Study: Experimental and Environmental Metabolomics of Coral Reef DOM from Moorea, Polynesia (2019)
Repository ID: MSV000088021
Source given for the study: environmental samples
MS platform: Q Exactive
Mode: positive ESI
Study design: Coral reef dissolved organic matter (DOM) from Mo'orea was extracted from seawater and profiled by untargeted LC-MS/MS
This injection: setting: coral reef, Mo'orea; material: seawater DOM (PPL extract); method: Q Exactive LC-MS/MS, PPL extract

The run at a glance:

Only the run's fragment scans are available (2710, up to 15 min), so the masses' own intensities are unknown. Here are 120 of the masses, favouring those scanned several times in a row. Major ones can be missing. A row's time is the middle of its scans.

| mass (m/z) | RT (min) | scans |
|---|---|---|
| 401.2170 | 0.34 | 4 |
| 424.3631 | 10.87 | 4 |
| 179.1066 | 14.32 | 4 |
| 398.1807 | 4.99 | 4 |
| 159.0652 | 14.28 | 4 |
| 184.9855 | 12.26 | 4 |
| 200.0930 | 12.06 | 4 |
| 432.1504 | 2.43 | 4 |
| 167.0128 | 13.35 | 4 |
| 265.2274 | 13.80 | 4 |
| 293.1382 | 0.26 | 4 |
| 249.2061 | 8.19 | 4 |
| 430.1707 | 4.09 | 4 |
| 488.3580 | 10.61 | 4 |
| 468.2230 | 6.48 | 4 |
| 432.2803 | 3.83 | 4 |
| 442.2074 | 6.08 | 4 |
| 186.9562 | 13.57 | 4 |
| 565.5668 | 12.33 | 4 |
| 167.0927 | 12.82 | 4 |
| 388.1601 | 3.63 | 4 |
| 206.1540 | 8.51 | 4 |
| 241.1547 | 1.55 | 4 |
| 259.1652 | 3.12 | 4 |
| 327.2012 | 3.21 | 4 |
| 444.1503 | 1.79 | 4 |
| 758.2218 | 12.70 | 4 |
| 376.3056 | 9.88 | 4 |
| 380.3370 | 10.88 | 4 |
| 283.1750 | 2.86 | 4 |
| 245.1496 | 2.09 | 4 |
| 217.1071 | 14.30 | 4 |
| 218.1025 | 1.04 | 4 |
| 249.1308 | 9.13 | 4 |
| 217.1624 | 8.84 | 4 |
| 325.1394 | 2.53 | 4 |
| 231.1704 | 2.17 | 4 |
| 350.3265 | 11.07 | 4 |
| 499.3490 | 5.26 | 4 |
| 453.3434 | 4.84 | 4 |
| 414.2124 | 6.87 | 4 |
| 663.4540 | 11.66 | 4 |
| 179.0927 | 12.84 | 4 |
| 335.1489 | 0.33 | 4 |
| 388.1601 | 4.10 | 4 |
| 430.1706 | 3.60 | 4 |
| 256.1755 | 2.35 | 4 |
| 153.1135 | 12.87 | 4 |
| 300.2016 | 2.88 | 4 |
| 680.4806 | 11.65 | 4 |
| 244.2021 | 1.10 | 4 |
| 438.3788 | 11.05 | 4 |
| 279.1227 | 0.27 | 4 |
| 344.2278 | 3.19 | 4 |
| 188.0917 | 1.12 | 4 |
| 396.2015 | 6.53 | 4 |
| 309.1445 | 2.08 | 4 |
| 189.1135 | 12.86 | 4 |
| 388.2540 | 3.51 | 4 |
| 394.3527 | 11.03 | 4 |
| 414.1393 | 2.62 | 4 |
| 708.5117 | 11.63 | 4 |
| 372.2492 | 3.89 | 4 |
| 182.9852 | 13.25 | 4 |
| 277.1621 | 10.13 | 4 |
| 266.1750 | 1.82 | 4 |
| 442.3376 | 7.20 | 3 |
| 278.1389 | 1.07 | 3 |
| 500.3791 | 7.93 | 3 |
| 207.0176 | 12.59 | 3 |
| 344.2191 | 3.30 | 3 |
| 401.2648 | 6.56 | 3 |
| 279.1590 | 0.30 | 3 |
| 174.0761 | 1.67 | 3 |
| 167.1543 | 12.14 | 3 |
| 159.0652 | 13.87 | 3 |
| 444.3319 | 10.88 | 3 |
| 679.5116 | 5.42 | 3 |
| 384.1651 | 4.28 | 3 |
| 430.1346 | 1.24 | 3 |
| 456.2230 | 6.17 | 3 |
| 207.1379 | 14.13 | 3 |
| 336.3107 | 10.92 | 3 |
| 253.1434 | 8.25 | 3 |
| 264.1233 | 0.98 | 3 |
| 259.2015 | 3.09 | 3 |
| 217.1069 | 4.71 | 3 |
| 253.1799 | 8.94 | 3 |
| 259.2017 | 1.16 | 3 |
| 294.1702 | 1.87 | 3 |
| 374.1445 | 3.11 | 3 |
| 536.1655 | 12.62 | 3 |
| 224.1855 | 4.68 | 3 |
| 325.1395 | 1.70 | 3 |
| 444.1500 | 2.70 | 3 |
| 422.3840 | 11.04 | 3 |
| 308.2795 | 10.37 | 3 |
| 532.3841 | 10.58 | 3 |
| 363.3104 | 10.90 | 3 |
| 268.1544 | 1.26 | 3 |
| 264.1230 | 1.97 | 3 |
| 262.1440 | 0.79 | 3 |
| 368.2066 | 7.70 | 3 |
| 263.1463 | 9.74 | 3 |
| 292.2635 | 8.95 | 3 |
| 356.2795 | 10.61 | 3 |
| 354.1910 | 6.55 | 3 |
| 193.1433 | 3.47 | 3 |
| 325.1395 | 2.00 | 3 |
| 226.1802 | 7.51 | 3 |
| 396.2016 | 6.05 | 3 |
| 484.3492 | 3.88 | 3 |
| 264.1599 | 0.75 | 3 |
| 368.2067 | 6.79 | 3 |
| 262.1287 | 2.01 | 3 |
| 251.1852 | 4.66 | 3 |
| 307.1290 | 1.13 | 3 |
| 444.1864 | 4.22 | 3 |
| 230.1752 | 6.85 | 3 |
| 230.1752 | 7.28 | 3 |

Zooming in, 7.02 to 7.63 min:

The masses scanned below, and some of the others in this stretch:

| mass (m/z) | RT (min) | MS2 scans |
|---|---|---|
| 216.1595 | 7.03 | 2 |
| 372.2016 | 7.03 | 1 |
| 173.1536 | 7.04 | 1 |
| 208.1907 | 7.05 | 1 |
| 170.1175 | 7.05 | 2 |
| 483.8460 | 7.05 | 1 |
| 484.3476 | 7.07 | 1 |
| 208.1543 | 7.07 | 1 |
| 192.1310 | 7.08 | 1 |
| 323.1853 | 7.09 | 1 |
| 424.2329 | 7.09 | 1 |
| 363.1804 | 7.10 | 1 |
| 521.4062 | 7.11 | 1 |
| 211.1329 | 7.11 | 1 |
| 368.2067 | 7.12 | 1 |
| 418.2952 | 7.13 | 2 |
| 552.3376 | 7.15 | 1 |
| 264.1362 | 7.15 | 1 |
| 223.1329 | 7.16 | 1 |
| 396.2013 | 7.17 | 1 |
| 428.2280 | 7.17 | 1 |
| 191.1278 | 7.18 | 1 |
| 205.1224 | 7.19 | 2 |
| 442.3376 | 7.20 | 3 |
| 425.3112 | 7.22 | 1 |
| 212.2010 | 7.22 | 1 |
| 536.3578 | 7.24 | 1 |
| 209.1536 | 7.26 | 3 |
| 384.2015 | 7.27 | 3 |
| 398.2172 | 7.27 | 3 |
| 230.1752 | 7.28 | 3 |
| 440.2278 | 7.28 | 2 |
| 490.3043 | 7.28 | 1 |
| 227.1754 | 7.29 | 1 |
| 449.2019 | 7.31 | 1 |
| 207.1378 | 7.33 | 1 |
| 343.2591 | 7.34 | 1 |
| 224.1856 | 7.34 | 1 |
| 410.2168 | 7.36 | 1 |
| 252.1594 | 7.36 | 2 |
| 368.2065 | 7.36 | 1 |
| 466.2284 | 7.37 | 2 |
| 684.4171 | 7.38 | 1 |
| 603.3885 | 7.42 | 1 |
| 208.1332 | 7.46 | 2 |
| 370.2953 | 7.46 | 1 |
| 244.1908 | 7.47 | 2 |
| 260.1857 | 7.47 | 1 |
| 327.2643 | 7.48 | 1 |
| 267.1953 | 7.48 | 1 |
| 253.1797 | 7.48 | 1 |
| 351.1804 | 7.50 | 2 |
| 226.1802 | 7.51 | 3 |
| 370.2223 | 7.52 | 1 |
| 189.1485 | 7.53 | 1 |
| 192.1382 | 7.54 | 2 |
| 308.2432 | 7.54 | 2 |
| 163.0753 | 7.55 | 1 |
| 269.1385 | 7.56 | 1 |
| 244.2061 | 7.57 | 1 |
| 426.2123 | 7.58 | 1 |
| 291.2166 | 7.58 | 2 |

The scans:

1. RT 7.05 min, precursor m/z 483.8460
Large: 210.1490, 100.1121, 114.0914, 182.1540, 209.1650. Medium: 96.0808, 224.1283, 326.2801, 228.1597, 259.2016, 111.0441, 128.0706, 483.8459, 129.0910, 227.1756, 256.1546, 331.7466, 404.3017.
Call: Small ions: 129.0910 C7H13O2+, 128.0706 C6H10NO2+, 114.0914 C6H12NO+, 111.0441 C6H7O2+, 100.1121 C6H14N+, 96.0808 C6H10N+.

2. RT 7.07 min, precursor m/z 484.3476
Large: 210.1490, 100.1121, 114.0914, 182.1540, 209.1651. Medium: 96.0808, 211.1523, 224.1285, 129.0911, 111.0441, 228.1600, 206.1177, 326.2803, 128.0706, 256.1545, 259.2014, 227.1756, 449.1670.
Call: Small ions: 129.0911 C7H13O2+, 128.0706 C6H10NO2+, 114.0914 C6H12NO+, 111.0441 C6H7O2+, 100.1121 C6H14N+, 96.0808 C6H10N+. Formula candidates: C23H50NO9+ 0.27.

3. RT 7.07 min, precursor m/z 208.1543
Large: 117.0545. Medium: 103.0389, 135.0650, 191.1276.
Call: Ion C9H22NO4+, likely [M+NH4]+ of C9H18O4; structure open. Much of the strong signal is not assigned to this ion.

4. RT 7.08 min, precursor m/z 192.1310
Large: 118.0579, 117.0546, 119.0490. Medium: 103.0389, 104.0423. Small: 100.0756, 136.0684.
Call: Composition C9H19O4+; not identified further. The selected precursor is its M+1 isotope peak.

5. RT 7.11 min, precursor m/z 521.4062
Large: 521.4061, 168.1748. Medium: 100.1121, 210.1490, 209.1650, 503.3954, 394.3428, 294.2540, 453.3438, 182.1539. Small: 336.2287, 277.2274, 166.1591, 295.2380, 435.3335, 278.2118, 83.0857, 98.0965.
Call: Ion C29H53N4O4+, likely [M+H]+ of C29H52N4O4; structure open. (p = 0.87).
Peak assignments:
521.4061 C29H53N4O4+ precursor
503.3954 C29H51N4O3+ (loss of H2O)
453.3438 C24H45N4O4+ (loss of C5H8)
435.3335 C24H43N4O3+ (loss of C5H10O)
394.3428 C23H44N3O2+
336.2287 C18H30N3O3+
295.2380 C17H31N2O2+
294.2540 C17H32N3O+
278.2118 C17H28NO2+
277.2274 C17H29N2O+
210.1490 C12H20NO2+
209.1650 C12H21N2O+
182.1539 C11H20NO+
168.1748 C11H22N+
166.1591 C11H20N+
100.1121 C6H14N+
98.0965 C6H12N+
83.0857 C6H11+

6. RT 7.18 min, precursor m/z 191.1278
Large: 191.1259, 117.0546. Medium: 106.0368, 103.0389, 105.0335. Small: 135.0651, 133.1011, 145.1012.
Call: Small ions: 117.0546 C5H9O3+, 103.0389 C4H7O3+. Formula candidates: C9H19O4+ 0.49.

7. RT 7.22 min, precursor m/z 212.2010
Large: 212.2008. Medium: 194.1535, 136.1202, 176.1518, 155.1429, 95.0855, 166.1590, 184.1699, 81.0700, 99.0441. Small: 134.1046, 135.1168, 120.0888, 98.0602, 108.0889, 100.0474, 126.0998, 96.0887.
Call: Ion C13H26NO+, likely [M+H]+ of C13H25NO; structure open.

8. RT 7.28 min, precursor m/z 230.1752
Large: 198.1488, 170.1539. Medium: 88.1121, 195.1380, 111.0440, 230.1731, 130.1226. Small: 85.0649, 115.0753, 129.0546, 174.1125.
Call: Composition C12H24NO3+; not identified further. (p = 1.00).
Peak assignments:
230.1731 C12H24NO3+ precursor
198.1488 C11H20NO2+ (loss of CH4O)
195.1380 C12H19O2+ (loss of H2O + NH3)
170.1539 C10H20NO+ (loss of C2H4O2)
130.1226 C7H16NO+
111.0440 C6H7O2+
88.1121 C5H14N+
85.0649 C5H9O+

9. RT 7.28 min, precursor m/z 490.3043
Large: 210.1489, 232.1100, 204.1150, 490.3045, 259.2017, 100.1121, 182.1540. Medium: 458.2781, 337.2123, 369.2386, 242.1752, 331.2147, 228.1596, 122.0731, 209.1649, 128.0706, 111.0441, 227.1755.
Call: Neutral losses: CH4O to 458.2781. Small ions: 128.0706 C6H10NO2+, 111.0441 C6H7O2+, 100.1121 C6H14N+. Formula candidates: C24H45ClN3O5+ 0.10.

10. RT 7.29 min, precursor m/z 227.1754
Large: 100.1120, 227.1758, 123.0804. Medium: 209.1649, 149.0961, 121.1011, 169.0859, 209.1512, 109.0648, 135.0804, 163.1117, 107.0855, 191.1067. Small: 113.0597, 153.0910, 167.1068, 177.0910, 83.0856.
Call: Composition C12H23N2O2+; not identified further. (p = 0.96).
Peak assignments:
227.1758 C12H23N2O2+ precursor
209.1649 C12H21N2O+ (loss of H2O)
167.1068 C10H15O2+ (loss of C2H8N2)
163.1117 C11H15O+
153.0910 C9H13O2+ (loss of C3H10N2)
149.0961 C10H13O+
135.0804 C9H11O+
123.0804 C8H11O+
121.1011 C9H13+
113.0597 C6H9O2+
109.0648 C7H9O+
107.0855 C8H11+
100.1120 C6H14N+
83.0856 C6H11+

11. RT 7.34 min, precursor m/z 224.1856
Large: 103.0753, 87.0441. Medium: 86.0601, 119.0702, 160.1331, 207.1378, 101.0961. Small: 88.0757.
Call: Ion C10H26NO4+, likely [M+NH4]+ of C10H22O4; structure open. (p = 0.70).
Candidates for C10H22O4 [M+NH4]+, with the chance of each:
1-[2-(2,2-dimethoxyethoxy)ethoxy]butane, CCCCOCCOCC(OC)OC, p=19%
none of these, p=81%
Peak assignments:
160.1331 C8H18NO2+
119.0702 C5H11O3+
103.0753 C5H11O2+
101.0961 C6H13O+
87.0441 C4H7O2+

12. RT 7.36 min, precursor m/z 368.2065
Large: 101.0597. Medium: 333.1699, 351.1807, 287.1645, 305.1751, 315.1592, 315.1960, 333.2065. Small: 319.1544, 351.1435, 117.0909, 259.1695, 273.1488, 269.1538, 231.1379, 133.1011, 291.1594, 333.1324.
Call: Ion C19H30NO6+, likely [M+NH4]+ of C19H26O6; structure open. (p = 0.92).
Peak assignments:
351.1807 C19H27O6+ (loss of NH3)
333.1699 C19H25O5+ (loss of H2O + NH3)
319.1544 C18H23O5+
315.1592 C19H23O4+ (loss of 2 H2O + NH3)
305.1751 C18H25O4+ (loss of CH5NO2)
287.1645 C18H23O3+
259.1695 C17H23O2+
117.0909 C6H13O2+
101.0597 C5H9O2+

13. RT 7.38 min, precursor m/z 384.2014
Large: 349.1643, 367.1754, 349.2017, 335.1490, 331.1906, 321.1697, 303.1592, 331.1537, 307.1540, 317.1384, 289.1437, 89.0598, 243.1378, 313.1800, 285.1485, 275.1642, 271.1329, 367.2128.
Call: Ion C19H30NO7+, likely [M+NH4]+ of C19H26O7; structure open. (p = 0.98).
Peak assignments:
367.1754 C19H27O7+ (loss of NH3)
349.1643 C19H25O6+ (loss of H2O + NH3)
335.1490 C18H23O6+
331.1537 C19H23O5+ (loss of 2 H2O + NH3)
321.1697 C18H25O5+ (loss of CH5NO2)
317.1384 C18H21O5+
307.1540 C17H23O5+ (loss of C2H7NO2)
303.1592 C18H23O4+
289.1437 C17H21O4+
285.1485 C18H21O3+
275.1642 C17H23O3+
271.1329 C17H19O3+
243.1378 C16H19O2+
89.0598 C4H9O2+

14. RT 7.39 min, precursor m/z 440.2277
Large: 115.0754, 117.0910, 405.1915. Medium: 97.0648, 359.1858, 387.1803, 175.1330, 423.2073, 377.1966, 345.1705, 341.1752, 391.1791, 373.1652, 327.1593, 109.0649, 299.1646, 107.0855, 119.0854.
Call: Ion C22H34NO8+, likely [M+NH4]+ of C22H30O8; structure open. (p = 0.99).
Peak assignments:
405.1915 C22H29O7+ (loss of H2O + NH3)
387.1803 C22H27O6+ (loss of 2 H2O + NH3)
377.1966 C21H29O6+ (loss of CH5NO2)
373.1652 C21H25O6+
359.1858 C21H27O5+
345.1705 C20H25O5+
341.1752 C21H25O4+
327.1593 C20H23O4+
299.1646 C19H23O3+
175.1330 C9H19O3+
119.0854 C9H11+
117.0910 C6H13O2+
115.0754 C6H11O2+
109.0649 C7H9O+
107.0855 C8H11+
97.0648 C6H9O+

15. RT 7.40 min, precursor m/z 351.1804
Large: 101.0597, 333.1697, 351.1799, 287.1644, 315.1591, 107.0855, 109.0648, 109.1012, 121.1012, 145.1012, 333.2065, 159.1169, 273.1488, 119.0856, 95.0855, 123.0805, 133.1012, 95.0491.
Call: Composition C19H27O6+; not identified further. (p = 1.00).
Peak assignments:
351.1799 C19H27O6+ precursor
333.1697 C19H25O5+ (loss of H2O)
315.1591 C19H23O4+ (loss of 2 H2O)
287.1644 C18H23O3+ (loss of CH2O2 + H2O)
273.1488 C17H21O3+ (loss of C2H6O3)
159.1169 C12H15+
145.1012 C11H13+
133.1012 C10H13+
123.0805 C8H11O+
121.1012 C9H13+
119.0856 C9H11+
109.1012 C8H13+
109.0648 C7H9O+
107.0855 C8H11+
101.0597 C5H9O2+
95.0855 C7H11+
95.0491 C6H7O+

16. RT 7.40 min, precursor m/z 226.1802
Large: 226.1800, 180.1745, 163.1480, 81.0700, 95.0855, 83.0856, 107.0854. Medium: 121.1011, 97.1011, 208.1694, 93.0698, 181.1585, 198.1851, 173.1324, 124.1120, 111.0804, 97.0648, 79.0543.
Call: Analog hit: Brassylic acid | O=C(O)CCCCCCCCCCCC(=O)O | [M+H-H2O]+ | delta -0.9840 | +HN -O. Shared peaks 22, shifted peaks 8. Ion formula C13H24NO2+. Reads as O replaced by NH (such as acid to amide). The formula is firmer than the structure.
Peak assignments:
226.1800 C13H24NO2+ precursor
208.1694 C13H22NO+ (loss of H2O)
181.1585 C12H21O+ (loss of CH3NO)
180.1745 C12H22N+ (loss of CH2O2)
173.1324 C13H17+ (loss of 2 H2O + NH3)
163.1480 C12H19+ (loss of CH5NO2)
124.1120 C8H14N+
121.1011 C9H13+
111.0804 C7H11O+
107.0854 C8H11+
97.1011 C7H13+
97.0648 C6H9O+
95.0855 C7H11+
93.0698 C7H9+
83.0856 C6H11+
81.0700 C6H9+
79.0543 C6H7+

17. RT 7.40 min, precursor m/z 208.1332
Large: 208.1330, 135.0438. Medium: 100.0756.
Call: Composition C12H18NO2+; not identified further. (p = 1.00). Class: Benzene and substituted derivatives.
Peak assignments:
208.1330 C12H18NO2+ precursor
135.0438 C8H7O2+ (loss of C4H11N)
100.0756 C5H10NO+

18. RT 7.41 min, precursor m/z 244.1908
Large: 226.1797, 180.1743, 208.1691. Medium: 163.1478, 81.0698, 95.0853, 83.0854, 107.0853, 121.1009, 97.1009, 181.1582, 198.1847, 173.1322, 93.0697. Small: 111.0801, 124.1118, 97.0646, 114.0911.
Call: Ion C13H26NO3+, likely [M+H]+ of C13H25NO3; structure open. (p = 0.98).
Candidates for C13H25NO3 [M+H]+, with the chance of each:
13-amino-13-oxotridecanoic acid, NC(=O)CCCCCCCCCCCC(=O)O (in silico), p=21%
none of these, p=79%
Peak assignments:
226.1797 C13H24NO2+ (loss of H2O)
208.1691 C13H22NO+ (loss of 2 H2O)
198.1847 C12H24NO+ (loss of CH2O2)
181.1582 C12H21O+ (loss of CH5NO2)
180.1743 C12H22N+ (loss of CH2O2 + H2O)
173.1322 C13H17+
163.1478 C12H19+
124.1118 C8H14N+
121.1009 C9H13+
111.0801 C7H11O+
107.0853 C8H11+
97.1009 C7H13+
97.0646 C6H9O+
95.0853 C7H11+
93.0697 C7H9+
83.0854 C6H11+
81.0698 C6H9+

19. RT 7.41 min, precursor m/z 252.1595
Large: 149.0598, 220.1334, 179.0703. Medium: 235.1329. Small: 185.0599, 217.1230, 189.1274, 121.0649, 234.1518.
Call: Ion C14H22NO3+, likely [M+H]+ of C14H21NO3; structure open. (p = 0.97).
Candidates for C14H21NO3 [M+H]+, with the chance of each:
CCN(CC)C(=O)c1cccc(C(OC)OC)c1 (in silico), p=14%
N,N-diethyl-4-methoxy-3-(methoxymethyl)benzamide, CCN(CC)C(=O)c1ccc(OC)c(COC)c1, p=4%
none of these, p=82%
Peak assignments:
235.1329 C14H19O3+ (loss of NH3)
220.1334 C13H18NO2+ (loss of CH4O)
217.1230 C14H17O2+ (loss of H2O + NH3)
179.0703 C10H11O3+ (loss of C4H11N)
149.0598 C9H9O2+

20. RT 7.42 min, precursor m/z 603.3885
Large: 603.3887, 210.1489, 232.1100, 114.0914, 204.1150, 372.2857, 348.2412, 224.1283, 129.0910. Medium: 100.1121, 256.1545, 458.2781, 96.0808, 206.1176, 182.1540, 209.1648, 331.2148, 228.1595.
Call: Small ions: 129.0910 C7H13O2+, 114.0914 C6H12NO+, 100.1121 C6H14N+, 96.0808 C6H10N+. Formula candidates: C34H52N4NaO4+ 0.11.

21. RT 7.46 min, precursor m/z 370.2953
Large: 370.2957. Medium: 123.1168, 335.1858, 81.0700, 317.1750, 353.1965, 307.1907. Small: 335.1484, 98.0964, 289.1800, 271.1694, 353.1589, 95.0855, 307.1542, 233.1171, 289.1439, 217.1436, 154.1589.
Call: Ion formula probably C21H40NO4+.

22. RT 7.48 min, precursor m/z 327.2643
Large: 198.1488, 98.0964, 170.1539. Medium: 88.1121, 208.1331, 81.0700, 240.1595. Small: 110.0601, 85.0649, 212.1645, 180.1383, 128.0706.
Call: Ion C18H35N2O3+, likely [M+H]+ of C18H34N2O3; structure open. (p = 0.89).
Peak assignments:
240.1595 C13H22NO3+ (loss of C5H13N)
198.1488 C11H20NO2+
170.1539 C10H20NO+
110.0601 C6H8NO+
98.0964 C6H12N+
88.1121 C5H14N+
81.0700 C6H9+

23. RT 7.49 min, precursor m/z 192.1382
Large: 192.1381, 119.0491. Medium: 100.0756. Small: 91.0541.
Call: Best structure, with high confidence: DEET, CCN(CC)C(=O)c1cccc(C)c1 (C12H17NO, [M+H]+). (p = 0.94).
Candidates for C12H17NO [M+H]+, with the chance of each:
DEET, CCN(CC)C(=O)c1cccc(C)c1, p=94%
none of these, p=6%
Peak assignments:
192.1381 C12H18NO+ precursor
119.0491 C8H7O+ (piece *C(=O)c1cccc(C)c1)
100.0756 C5H10NO+ (piece *C(=O)N(CC)CC)

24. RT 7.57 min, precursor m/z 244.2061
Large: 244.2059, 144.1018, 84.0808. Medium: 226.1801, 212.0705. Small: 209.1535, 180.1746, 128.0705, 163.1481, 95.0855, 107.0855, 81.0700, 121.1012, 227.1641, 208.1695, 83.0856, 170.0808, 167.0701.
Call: Small ions: 163.1481 C12H19+, 107.0855 C8H11+, 95.0855 C7H11+, 84.0808 C5H10N+. Possible markers: 84.0808 (lysine or pipecolate immonium).

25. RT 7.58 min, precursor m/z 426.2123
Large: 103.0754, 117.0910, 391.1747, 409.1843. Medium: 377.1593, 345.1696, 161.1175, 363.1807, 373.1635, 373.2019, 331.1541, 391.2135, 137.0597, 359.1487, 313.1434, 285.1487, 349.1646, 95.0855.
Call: Ion C21H32NO8+, likely [M+NH4]+ of C21H28O8; structure open. (p = 0.99).
Peak assignments:
409.1843 C21H29O8+ (loss of NH3)
391.1747 C21H27O7+ (loss of H2O + NH3)
377.1593 C20H25O7+
373.1635 C21H25O6+ (loss of 2 H2O + NH3)
363.1807 C20H27O6+ (loss of CH5NO2)
359.1487 C20H23O6+
349.1646 C19H25O6+ (loss of C2H7NO2)
345.1696 C20H25O5+
331.1541 C19H23O5+
313.1434 C19H21O4+
285.1487 C18H21O3+
161.1175 C8H17O3+
137.0597 C8H9O2+
117.0910 C6H13O2+
103.0754 C5H11O2+
95.0855 C7H11+

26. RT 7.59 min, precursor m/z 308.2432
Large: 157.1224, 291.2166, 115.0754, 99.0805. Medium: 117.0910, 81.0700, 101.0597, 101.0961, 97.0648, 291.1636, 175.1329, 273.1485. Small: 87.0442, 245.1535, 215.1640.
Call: Ion C15H34NO5+, likely [M+NH4]+ of C15H30O5; structure open. (p = 0.90).
Peak assignments:
291.2166 C15H31O5+ (loss of NH3)
175.1329 C9H19O3+
157.1224 C9H17O2+
117.0910 C6H13O2+
115.0754 C6H11O2+
101.0961 C6H13O+
101.0597 C5H9O2+
99.0805 C6H11O+
97.0648 C6H9O+
81.0700 C6H9+

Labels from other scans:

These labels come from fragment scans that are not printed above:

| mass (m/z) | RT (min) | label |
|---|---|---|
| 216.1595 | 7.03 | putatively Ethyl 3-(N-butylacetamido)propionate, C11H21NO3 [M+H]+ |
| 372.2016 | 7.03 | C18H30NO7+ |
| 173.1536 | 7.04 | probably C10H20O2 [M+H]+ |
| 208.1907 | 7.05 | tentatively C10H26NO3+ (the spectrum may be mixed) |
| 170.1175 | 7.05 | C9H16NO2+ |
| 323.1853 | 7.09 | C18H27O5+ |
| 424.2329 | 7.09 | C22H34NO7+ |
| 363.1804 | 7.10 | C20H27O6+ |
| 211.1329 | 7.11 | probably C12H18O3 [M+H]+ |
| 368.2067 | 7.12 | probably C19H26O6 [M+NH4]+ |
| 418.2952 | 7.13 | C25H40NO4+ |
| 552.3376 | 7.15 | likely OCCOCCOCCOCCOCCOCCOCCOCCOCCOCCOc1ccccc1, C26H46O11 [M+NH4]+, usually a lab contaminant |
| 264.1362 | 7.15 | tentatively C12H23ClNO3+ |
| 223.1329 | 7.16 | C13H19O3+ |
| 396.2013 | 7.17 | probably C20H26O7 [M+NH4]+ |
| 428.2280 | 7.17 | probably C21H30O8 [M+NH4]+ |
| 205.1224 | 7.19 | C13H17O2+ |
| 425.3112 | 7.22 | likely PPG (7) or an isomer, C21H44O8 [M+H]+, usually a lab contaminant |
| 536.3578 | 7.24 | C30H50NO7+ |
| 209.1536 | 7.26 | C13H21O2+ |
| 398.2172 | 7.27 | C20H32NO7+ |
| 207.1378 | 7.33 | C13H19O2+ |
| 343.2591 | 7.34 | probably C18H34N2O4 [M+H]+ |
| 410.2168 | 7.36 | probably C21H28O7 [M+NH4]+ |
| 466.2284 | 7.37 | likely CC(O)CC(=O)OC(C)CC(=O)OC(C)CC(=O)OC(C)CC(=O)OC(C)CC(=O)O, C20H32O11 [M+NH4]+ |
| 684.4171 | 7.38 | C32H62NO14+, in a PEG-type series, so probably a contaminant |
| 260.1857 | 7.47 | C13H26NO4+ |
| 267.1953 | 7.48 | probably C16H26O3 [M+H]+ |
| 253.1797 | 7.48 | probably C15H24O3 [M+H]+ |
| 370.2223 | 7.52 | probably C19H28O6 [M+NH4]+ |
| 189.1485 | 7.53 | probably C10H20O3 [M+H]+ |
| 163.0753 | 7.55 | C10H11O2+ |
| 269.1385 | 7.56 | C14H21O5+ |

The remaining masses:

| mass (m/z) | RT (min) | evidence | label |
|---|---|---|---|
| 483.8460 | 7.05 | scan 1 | unlabelled |
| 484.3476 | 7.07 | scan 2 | unlabelled |
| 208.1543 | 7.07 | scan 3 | probably C9H18O4 [M+NH4]+ (the spectrum may be mixed) |
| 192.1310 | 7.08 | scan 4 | perhaps an isotope peak of C9H19O4+ |
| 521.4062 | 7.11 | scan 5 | probably C29H52N4O4 [M+H]+ |
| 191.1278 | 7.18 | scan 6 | unlabelled |
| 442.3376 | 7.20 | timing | probably [M+NH4]+ of the molecule that gives 425.3112 (likely PPG (7) or an isomer), usually a lab contaminant |
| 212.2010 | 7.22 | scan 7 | probably C13H25NO [M+H]+ |
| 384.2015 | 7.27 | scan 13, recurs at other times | probably C19H26O7 [M+NH4]+ (perhaps background, or a peak's tail) |
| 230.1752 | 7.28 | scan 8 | C12H24NO3+ |
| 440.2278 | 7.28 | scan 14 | probably C22H30O8 [M+NH4]+ |
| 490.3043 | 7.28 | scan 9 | unlabelled |
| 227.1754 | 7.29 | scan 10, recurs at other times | C12H23N2O2+ (perhaps background, or a peak's tail) |
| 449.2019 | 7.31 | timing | probably [M+H]+ of the molecule that gives 466.2284 (C20H32O11) |
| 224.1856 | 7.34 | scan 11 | probably C10H22O4 [M+NH4]+ |
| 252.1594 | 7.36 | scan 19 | probably C14H21NO3 [M+H]+ |
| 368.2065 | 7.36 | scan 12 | probably C19H26O6 [M+NH4]+ |
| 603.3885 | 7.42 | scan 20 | unlabelled |
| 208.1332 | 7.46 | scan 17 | C12H18NO2+ |
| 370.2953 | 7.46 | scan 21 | tentatively C21H40NO4+ |
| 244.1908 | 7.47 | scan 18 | probably C13H25NO3 [M+H]+ |
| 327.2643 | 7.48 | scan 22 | probably C18H34N2O3 [M+H]+ |
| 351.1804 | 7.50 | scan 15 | C19H27O6+ |
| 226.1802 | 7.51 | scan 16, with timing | probably [M+H-H2O]+ of the molecule that gives 244.1908 (C13H25NO3) |
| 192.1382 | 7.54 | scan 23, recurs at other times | DEET, C12H17NO [M+H]+ (perhaps background, or a peak's tail) |
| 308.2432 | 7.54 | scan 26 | probably C15H30O5 [M+NH4]+ |
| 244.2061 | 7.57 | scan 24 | unlabelled |
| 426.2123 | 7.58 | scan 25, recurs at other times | probably C21H28O8 [M+NH4]+ (perhaps background, or a peak's tail) |
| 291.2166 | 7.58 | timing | probably [M+H]+ of the molecule that gives 308.2432 (C15H30O5) |

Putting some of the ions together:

- At 7.22 min, 2 masses probably come from one molecule, likely PPG (7) or an isomer (C21H44O8), usually a lab contaminant: 425.3112 [M+H]+ and 442.3376 [M+NH4]+.
- At 7.37 min, 2 masses probably come from one molecule, likely CC(O)CC(=O)OC(C)CC(=O)OC(C)CC(=O)OC(C)CC(=O)OC(C)CC(=O)O (C20H32O11): 466.2284 [M+NH4]+ and 449.2019 [M+H]+.
- At 7.47 min, 2 masses probably come from one molecule, C13H25NO3: 244.1908 [M+H]+ and 226.1802 [M+H-H2O]+.
- At 7.54 min, 2 masses probably come from one molecule, C15H30O5: 308.2432 [M+NH4]+ and 291.2166 [M+H]+.